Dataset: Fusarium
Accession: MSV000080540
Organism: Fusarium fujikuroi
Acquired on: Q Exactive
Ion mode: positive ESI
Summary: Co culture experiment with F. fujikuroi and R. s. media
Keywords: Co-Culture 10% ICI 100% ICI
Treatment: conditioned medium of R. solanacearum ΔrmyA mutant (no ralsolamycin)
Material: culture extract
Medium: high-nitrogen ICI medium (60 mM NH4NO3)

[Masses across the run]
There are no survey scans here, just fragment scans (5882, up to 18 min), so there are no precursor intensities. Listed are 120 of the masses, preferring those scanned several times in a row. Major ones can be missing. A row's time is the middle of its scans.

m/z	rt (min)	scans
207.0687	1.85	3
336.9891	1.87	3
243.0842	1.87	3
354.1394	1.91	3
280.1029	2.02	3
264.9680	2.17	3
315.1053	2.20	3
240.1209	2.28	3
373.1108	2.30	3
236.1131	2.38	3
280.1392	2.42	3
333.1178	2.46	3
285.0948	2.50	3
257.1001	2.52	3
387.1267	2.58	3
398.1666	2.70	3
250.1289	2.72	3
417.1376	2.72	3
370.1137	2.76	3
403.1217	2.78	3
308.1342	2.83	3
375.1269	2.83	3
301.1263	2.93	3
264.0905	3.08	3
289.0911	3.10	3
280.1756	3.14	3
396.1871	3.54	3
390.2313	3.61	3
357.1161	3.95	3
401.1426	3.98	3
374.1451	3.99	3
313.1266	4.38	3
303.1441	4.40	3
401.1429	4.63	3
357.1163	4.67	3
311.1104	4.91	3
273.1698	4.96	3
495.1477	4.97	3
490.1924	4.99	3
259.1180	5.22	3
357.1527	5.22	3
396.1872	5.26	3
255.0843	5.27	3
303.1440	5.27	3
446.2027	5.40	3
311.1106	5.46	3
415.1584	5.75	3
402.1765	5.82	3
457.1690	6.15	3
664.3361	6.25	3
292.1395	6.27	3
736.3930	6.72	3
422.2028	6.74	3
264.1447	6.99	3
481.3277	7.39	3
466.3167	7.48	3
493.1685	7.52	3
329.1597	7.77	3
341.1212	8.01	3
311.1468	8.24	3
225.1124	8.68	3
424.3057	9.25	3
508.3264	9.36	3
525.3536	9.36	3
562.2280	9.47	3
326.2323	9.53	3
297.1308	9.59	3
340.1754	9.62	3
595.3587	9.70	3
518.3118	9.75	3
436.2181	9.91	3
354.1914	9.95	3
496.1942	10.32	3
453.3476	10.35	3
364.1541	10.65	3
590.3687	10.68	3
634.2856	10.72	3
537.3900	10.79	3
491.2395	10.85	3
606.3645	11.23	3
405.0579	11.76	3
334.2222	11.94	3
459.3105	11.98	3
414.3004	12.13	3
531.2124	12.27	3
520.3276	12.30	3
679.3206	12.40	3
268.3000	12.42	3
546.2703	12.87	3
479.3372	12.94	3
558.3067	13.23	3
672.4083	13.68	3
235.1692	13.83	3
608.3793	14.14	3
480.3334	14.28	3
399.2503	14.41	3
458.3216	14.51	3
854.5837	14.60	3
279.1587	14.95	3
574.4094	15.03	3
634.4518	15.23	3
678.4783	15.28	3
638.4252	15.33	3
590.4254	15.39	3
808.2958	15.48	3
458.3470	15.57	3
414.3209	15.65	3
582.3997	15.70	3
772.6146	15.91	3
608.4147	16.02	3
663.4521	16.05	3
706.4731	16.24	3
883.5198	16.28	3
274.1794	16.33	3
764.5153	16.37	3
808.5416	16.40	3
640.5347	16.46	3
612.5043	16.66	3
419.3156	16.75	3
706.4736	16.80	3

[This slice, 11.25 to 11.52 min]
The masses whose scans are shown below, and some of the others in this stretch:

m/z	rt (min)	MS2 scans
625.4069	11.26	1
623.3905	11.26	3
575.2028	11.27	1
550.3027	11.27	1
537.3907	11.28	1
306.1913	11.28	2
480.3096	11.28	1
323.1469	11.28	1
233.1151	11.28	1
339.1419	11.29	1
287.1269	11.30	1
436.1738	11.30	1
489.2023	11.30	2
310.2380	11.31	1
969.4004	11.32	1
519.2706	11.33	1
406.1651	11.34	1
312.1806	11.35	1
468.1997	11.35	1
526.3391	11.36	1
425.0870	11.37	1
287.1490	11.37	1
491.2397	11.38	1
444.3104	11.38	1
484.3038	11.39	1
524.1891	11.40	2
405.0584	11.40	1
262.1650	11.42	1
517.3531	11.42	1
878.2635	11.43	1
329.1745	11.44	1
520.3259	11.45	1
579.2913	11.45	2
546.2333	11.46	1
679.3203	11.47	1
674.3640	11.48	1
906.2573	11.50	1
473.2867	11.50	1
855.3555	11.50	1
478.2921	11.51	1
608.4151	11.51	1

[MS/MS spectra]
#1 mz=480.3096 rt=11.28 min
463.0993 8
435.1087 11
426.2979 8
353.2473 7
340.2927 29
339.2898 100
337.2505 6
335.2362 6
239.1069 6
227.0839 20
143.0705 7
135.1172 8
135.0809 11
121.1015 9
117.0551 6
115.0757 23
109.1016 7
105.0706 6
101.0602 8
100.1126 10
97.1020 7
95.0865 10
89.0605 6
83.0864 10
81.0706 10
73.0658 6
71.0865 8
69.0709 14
Lipid: LPE 18:1 (C23H46NO7P, [M+H]+).
Peak formulas, by exact mass: 426.2979 C20H45NO6P+ | 353.2473 C17H38O5P+ | 339.2898 C21H39O3+ | 337.2505 C17H38O4P+ | 335.2362 C17H36O4P+ | 239.1069 C16H15O2+ | 227.0839 C11H16O3P+ | 135.1172 C10H15+ | 135.0809 C9H11O+ | 121.1015 C9H13+ | 117.0551 C5H9O3+ | 115.0757 C6H11O2+ | 109.1016 C8H13+ | 105.0706 C8H9+ | 101.0602 C5H9O2+ | 100.1126 C6H14N+ | 97.1020 C7H13+ | 95.0865 C7H11+ | 89.0605 C4H9O2+ | 83.0864 C6H11+ | 81.0706 C6H9+ | 73.0658 C4H9O+ | 71.0865 C5H11+ | 69.0709 C5H9+

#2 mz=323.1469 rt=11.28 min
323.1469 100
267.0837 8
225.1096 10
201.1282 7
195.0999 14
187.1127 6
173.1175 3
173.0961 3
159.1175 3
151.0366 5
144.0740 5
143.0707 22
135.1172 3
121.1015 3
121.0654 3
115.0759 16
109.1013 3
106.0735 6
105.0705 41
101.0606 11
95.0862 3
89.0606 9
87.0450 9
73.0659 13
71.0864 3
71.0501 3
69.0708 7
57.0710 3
Likely formula C15H24O6 ([M+Na]+, ion C15H24NaO6+). Another ion of the same compound would help confirm this. Confidence 0.86.
Peak formulas, by exact mass: 323.1469 C15H24NaO6+ precursor | 267.0837 C11H16NaO6+ | 225.1096 C10H18NaO4+ | 201.1282 C14H17O+ | 195.0999 C9H16NaO3+ | 187.1127 C13H15O+ | 173.1175 C9H17O3+ | 173.0961 C12H13O+ | 159.1175 C12H15+ | 151.0366 C6H8NaO3+ | 135.1172 C10H15+ | 121.1015 C9H13+ | 121.0654 C8H9O+ | 115.0759 C6H11O2+ | 109.1013 C8H13+ | 105.0705 C8H9+ | 101.0606 C5H9O2+ | 95.0862 C7H11+ | 89.0606 C4H9O2+ | 87.0450 C4H7O2+ | 73.0659 C4H9O+ | 71.0864 C5H11+ | 71.0501 C4H7O+ | 69.0708 C5H9+ | 57.0710 C4H9+

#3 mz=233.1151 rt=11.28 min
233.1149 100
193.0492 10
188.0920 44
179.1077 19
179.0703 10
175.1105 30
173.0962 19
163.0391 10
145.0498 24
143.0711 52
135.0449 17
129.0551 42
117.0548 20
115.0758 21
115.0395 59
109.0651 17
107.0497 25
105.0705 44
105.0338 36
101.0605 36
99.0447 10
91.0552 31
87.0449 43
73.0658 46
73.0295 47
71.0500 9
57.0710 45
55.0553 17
By mass alone: 117.0548 C5H9O3+, 115.0395 C5H7O3+, 105.0705 C8H9+, 101.0605 C5H9O2+, 91.0552 C7H7+, 87.0449 C4H7O2+, 73.0658 C4H9O+, 73.0295 C3H5O2+, 71.0500 C4H7O+, 57.0710 C4H9+, 55.0553 C4H7+.

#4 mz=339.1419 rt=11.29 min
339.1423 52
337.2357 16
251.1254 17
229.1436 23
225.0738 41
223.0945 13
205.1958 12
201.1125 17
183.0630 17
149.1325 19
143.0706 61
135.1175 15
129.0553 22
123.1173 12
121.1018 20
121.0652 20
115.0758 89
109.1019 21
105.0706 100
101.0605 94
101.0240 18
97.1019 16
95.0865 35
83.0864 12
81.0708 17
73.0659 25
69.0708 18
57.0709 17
Likely formula C15H24O7 ([M+Na]+, ion C15H24NaO7+). Another ion of the same compound would help confirm this. Confidence 0.77.
Peak formulas, by exact mass: 339.1423 C15H24NaO7+ precursor | 251.1254 C12H20NaO4+ | 229.1436 C12H21O4+ | 225.0738 C9H14NaO5+ | 223.0945 C10H16NaO4+ | 201.1125 C10H17O4+ | 183.0630 C7H12NaO4+ | 149.1325 C11H17+ | 135.1175 C10H15+ | 129.0553 C6H9O3+ | 123.1173 C9H15+ | 121.1018 C9H13+ | 121.0652 C8H9O+ | 115.0758 C6H11O2+ | 109.1019 C8H13+ | 105.0706 C8H9+ | 101.0605 C5H9O2+ | 101.0240 C4H5O3+ | 97.1019 C7H13+ | 95.0865 C7H11+ | 83.0864 C6H11+ | 81.0708 C6H9+ | 73.0659 C4H9O+ | 69.0708 C5H9+ | 57.0709 C4H9+

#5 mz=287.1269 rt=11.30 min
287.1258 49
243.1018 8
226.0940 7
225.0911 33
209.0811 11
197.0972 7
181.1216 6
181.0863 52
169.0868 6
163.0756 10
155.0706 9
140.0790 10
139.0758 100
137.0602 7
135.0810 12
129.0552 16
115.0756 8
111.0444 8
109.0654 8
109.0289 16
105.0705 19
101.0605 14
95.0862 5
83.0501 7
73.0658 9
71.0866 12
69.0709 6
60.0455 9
Tentative composition C17H19O4+. Another ion of the same compound would help confirm this. Confidence 0.65.
Peak formulas, by exact mass: 287.1258 C17H19O4+ precursor | 243.1018 C15H15O3+ | 225.0911 C15H13O2+ | 209.0811 C11H13O4+ | 197.0972 C14H13O+ | 181.0863 C10H13O3+ | 169.0868 C9H13O3+ | 163.0756 C10H11O2+ | 155.0706 C8H11O3+ | 139.0758 C8H11O2+ | 137.0602 C8H9O2+ | 135.0810 C9H11O+ | 129.0552 C6H9O3+ | 115.0756 C6H11O2+ | 111.0444 C6H7O2+ | 109.0654 C7H9O+ | 109.0289 C6H5O2+ | 105.0705 C8H9+ | 101.0605 C5H9O2+ | 95.0862 C7H11+ | 83.0501 C5H7O+ | 73.0658 C4H9O+ | 71.0866 C5H11+ | 69.0709 C5H9+

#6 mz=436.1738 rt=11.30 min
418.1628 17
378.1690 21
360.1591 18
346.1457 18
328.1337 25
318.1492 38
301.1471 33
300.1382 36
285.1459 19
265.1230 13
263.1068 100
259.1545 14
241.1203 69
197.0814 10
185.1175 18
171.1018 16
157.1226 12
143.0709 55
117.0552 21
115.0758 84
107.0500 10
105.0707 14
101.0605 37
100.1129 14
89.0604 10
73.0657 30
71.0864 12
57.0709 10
Likely formula C23H27NO6 ([M+Na]+, ion C23H27NNaO6+). Another ion of the same compound would help confirm this. Confidence 0.82.
Peak formulas, by exact mass: 418.1628 C23H25NNaO5+ | 346.1457 C22H20NO3+ | 301.1471 C21H19NO+• | 285.1459 C16H22NaO3+ | 265.1230 C18H17O2+ | 259.1545 C13H23O5+ | 241.1203 C14H18NaO2+ | 197.0814 C10H13O4+ | 185.1175 C10H17O3+ | 171.1018 C9H15O3+ | 157.1226 C9H17O2+ | 117.0552 C5H9O3+ | 115.0758 C6H11O2+ | 107.0500 C7H7O+ | 105.0707 C8H9+ | 101.0605 C5H9O2+ | 100.1129 C6H14N+ | 73.0657 C4H9O+ | 71.0864 C5H11+ | 57.0709 C4H9+

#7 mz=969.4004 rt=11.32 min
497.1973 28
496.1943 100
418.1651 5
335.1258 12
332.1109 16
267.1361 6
Tentative composition C50H62N2NaO16+. Confidence 0.85.
Peak formulas, by exact mass: 332.1109 C15H19NNaO6+

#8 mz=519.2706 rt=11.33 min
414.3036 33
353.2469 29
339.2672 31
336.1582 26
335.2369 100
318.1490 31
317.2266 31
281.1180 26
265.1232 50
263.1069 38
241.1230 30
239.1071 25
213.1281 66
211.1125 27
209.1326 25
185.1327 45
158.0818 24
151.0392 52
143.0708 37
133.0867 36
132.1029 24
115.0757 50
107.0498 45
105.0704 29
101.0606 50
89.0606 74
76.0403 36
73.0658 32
By mass alone: 132.1029 C6H14NO2+, 105.0704 C8H9+, 101.0606 C5H9O2+, 89.0606 C4H9O2+, 76.0403 C2H6NO2+, 73.0658 C4H9O+. Tentative formulas, best first: C27H39N2O8+, score 0.15.

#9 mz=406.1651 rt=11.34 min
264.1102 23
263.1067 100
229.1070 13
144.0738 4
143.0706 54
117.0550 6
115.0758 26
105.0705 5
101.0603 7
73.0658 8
By mass alone: 117.0550 C5H9O3+, 105.0705 C8H9+, 73.0658 C4H9O+.

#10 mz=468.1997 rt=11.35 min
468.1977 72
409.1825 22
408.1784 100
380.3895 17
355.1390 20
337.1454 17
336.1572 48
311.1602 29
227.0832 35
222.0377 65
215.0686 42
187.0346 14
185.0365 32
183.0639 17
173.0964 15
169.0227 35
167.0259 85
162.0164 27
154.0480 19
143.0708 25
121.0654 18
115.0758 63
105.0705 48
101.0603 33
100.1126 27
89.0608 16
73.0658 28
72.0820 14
Tentative composition C24H31NNaO7+. Confidence 0.56.
Peak formulas, by exact mass: 468.1977 C24H31NNaO7+ precursor | 408.1784 C22H27NNaO5+ | 355.1390 C18H22NNaO5+• | 337.1454 C21H21O4+ | 336.1572 C19H23NNaO3+ | 222.0377 C8H9NNaO5+ | 215.0686 C11H12NaO3+ | 183.0639 C7H12NaO4+ | 173.0964 C12H13O+ | 162.0164 C6H5NNaO3+ | 154.0480 C5H9NNaO3+ | 121.0654 C8H9O+ | 115.0758 C6H11O2+ | 105.0705 C8H9+ | 101.0603 C5H9O2+ | 100.1126 C6H14N+ | 73.0658 C4H9O+ | 72.0820 C4H10N+

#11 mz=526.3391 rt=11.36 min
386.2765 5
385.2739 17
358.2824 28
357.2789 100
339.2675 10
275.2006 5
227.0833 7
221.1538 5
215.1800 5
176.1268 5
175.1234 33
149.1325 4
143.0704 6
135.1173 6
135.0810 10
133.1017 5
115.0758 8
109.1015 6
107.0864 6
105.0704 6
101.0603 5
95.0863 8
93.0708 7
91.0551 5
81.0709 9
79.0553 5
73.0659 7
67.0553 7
By mass alone: 135.1173 C10H15+, 133.1017 C10H13+, 109.1015 C8H13+, 107.0864 C8H11+, 105.0704 C8H9+, 95.0863 C7H11+, 93.0708 C7H9+, 91.0551 C7H7+, 81.0709 C6H9+, 79.0553 C6H7+, 73.0659 C4H9O+, 67.0553 C5H7+.

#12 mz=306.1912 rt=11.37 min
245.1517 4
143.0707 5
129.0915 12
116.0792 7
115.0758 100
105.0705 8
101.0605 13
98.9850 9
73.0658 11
Likely formula C14H24O6 ([M+NH4]+, ion C14H28NO6+). Confidence 0.84.
Peak formulas, by exact mass: 129.0915 C7H13O2+ | 115.0758 C6H11O2+ | 105.0705 C8H9+ | 101.0605 C5H9O2+ | 73.0658 C4H9O+

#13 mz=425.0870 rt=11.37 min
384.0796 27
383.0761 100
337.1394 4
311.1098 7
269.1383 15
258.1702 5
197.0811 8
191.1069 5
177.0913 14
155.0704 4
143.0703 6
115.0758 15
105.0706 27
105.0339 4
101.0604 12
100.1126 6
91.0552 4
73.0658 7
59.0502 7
Tentative composition C22H17O9+. Confidence 0.52.
Peak formulas, by exact mass: 383.0761 C20H15O8+ | 105.0706 C8H9+ | 105.0339 C7H5O+ | 91.0552 C7H7+ | 59.0502 C3H7O+

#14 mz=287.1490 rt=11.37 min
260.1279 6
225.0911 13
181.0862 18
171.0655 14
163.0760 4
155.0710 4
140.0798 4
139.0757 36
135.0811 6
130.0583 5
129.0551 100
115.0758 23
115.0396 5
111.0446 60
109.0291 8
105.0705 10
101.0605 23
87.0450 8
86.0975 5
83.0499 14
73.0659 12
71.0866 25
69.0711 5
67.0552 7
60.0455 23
Likely formula C14H22O6 ([M+H]+, ion C14H23O6+). Confidence 0.86.
Peak formulas, by exact mass: 181.0862 C10H13O3+ | 171.0655 C8H11O4+ | 155.0710 C8H11O3+ | 139.0757 C8H11O2+ | 135.0811 C9H11O+ | 129.0551 C6H9O3+ | 115.0758 C6H11O2+ | 115.0396 C5H7O3+ | 111.0446 C6H7O2+ | 109.0291 C6H5O2+ | 105.0705 C8H9+ | 101.0605 C5H9O2+ | 87.0450 C4H7O2+ | 83.0499 C5H7O+ | 73.0659 C4H9O+ | 71.0866 C5H11+ | 69.0711 C5H9+ | 67.0552 C5H7+

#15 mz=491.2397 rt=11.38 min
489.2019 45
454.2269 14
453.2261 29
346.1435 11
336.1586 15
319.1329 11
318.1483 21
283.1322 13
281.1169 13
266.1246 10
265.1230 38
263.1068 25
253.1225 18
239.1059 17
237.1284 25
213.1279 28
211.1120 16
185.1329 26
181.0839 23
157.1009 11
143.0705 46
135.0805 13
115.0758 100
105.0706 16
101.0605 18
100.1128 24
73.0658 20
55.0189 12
Likely formula C25H31NO8 ([M+NH4]+, ion C25H35N2O8+). This scan alone may not settle the call. Confidence 0.89.
Possible structures for C25H31NO8 [M+NH4]+ (probability): CC=C(C=C(C)C=C(C)C=CC=C(C)C(=O)C12OC1C(O)(CCOC(C)=O)NC2=O)C(=O)OC (in silico): 0.10 | none of these: 0.90
Peak formulas, by exact mass: 453.2261 C22H33N2O8+ | 346.1435 C22H20NO3+ | 336.1586 C18H24O6+• | 318.1483 C18H22O5+• | 283.1322 C18H19O3+ | 281.1169 C18H17O3+ | 265.1230 C18H17O2+ | 263.1068 C18H15O2+ | 253.1225 C17H17O2+ | 237.1284 C17H17O+ | 213.1279 C15H17O+ | 211.1120 C15H15O+ | 185.1329 C14H17+ | 157.1009 C12H13+ | 135.0805 C9H11O+ | 115.0758 C6H11O2+ | 105.0706 C8H9+ | 101.0605 C5H9O2+ | 100.1128 C6H14N+ | 73.0658 C4H9O+ | 55.0189 C3H3O+

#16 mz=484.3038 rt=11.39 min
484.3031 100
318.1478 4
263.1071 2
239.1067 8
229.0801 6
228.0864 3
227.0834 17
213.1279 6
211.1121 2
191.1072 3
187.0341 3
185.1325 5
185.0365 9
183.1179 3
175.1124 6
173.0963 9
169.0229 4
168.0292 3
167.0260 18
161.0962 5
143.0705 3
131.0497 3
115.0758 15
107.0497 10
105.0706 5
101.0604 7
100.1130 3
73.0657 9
Likely formula C27H43NO5 ([M+Na]+, ion C27H43NNaO5+). Another ion of the same compound would help confirm this. Confidence 0.78.
Peak formulas, by exact mass: 484.3031 C27H43NNaO5+ precursor | 318.1478 C18H22O5+• | 213.1279 C15H17O+ | 211.1121 C15H15O+ | 191.1072 C12H15O2+ | 185.1325 C14H17+ | 183.1179 C14H15+ | 175.1124 C12H15O+ | 173.0963 C12H13O+ | 161.0962 C11H13O+ | 131.0497 C9H7O+ | 115.0758 C6H11O2+ | 107.0497 C7H7O+ | 105.0706 C8H9+ | 101.0604 C5H9O2+ | 100.1130 C6H14N+ | 73.0657 C4H9O+

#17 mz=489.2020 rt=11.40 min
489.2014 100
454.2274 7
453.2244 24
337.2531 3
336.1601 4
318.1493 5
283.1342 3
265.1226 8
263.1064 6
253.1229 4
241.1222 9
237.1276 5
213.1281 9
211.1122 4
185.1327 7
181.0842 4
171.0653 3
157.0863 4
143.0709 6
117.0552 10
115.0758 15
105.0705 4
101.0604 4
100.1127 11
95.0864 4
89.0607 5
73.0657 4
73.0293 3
Probably not a sample metabolite as such: calcium adduct ion, CaC16H39N3O9S+. Confidence 0.50.

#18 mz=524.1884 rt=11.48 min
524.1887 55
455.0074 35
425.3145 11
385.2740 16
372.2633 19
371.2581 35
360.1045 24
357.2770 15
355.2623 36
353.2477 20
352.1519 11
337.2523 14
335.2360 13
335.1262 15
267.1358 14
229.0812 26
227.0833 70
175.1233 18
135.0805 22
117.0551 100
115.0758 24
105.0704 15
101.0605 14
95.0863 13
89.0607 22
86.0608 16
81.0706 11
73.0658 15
Tentative composition C26H31NNaO9+. Another ion of the same compound would help confirm this. Confidence 0.83.
Peak formulas, by exact mass: 524.1887 C26H31NNaO9+ precursor | 360.1045 C16H19NNaO7+ | 352.1519 C19H23NNaO4+ | 335.1262 C19H20NaO4+ | 267.1358 C16H20NaO2+ | 135.0805 C9H11O+ | 117.0551 C5H9O3+ | 115.0758 C6H11O2+ | 105.0704 C8H9+ | 101.0605 C5H9O2+ | 95.0863 C7H11+ | 89.0607 C4H9O2+ | 86.0608 C4H8NO+ | 81.0706 C6H9+ | 73.0658 C4H9O+

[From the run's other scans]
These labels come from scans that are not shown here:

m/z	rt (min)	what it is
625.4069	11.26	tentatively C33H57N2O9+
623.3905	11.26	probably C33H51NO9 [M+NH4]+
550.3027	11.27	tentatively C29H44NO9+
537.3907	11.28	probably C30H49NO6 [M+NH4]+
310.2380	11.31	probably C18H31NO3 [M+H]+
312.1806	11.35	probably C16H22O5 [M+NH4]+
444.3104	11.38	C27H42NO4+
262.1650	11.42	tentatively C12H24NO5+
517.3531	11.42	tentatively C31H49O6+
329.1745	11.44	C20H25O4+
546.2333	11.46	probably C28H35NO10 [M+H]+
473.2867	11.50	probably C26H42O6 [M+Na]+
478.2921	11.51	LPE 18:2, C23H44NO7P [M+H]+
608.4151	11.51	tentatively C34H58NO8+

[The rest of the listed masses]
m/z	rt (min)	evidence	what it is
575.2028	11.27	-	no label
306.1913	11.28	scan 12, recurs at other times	probably C14H24O6 [M+NH4]+ (perhaps background, or a peak's tail)
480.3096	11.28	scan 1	LPE 18:1, C23H46NO7P [M+H]+
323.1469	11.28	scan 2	probably C15H24O6 [M+Na]+
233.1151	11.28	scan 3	no label
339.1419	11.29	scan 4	probably C15H24O7 [M+Na]+
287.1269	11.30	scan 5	tentatively C17H19O4+
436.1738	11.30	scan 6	probably C23H27NO6 [M+Na]+
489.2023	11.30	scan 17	probably a calcium adduct ion
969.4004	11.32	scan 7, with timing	probably [2M+Na]+ of the molecule that gives 491.2397 (C25H31NO8)
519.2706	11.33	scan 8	no label
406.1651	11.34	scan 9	no label
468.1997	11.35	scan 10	tentatively C24H31NNaO7+
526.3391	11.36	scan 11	no label
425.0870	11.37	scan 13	tentatively C22H17O9+
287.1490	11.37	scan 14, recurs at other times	probably C14H22O6 [M+H]+ (perhaps background, or a peak's tail)
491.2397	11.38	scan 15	probably C25H31NO8 [M+NH4]+
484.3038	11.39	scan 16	probably C27H43NO5 [M+Na]+
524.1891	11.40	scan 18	tentatively C26H31NNaO9+
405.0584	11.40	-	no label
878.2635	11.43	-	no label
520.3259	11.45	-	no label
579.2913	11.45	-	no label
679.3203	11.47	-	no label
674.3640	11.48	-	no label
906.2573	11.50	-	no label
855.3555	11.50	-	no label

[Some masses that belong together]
- At 11.38 min, 2 masses probably come from one molecule, C25H31NO8: 491.2397 [M+NH4]+ and 969.4004 [2M+Na]+.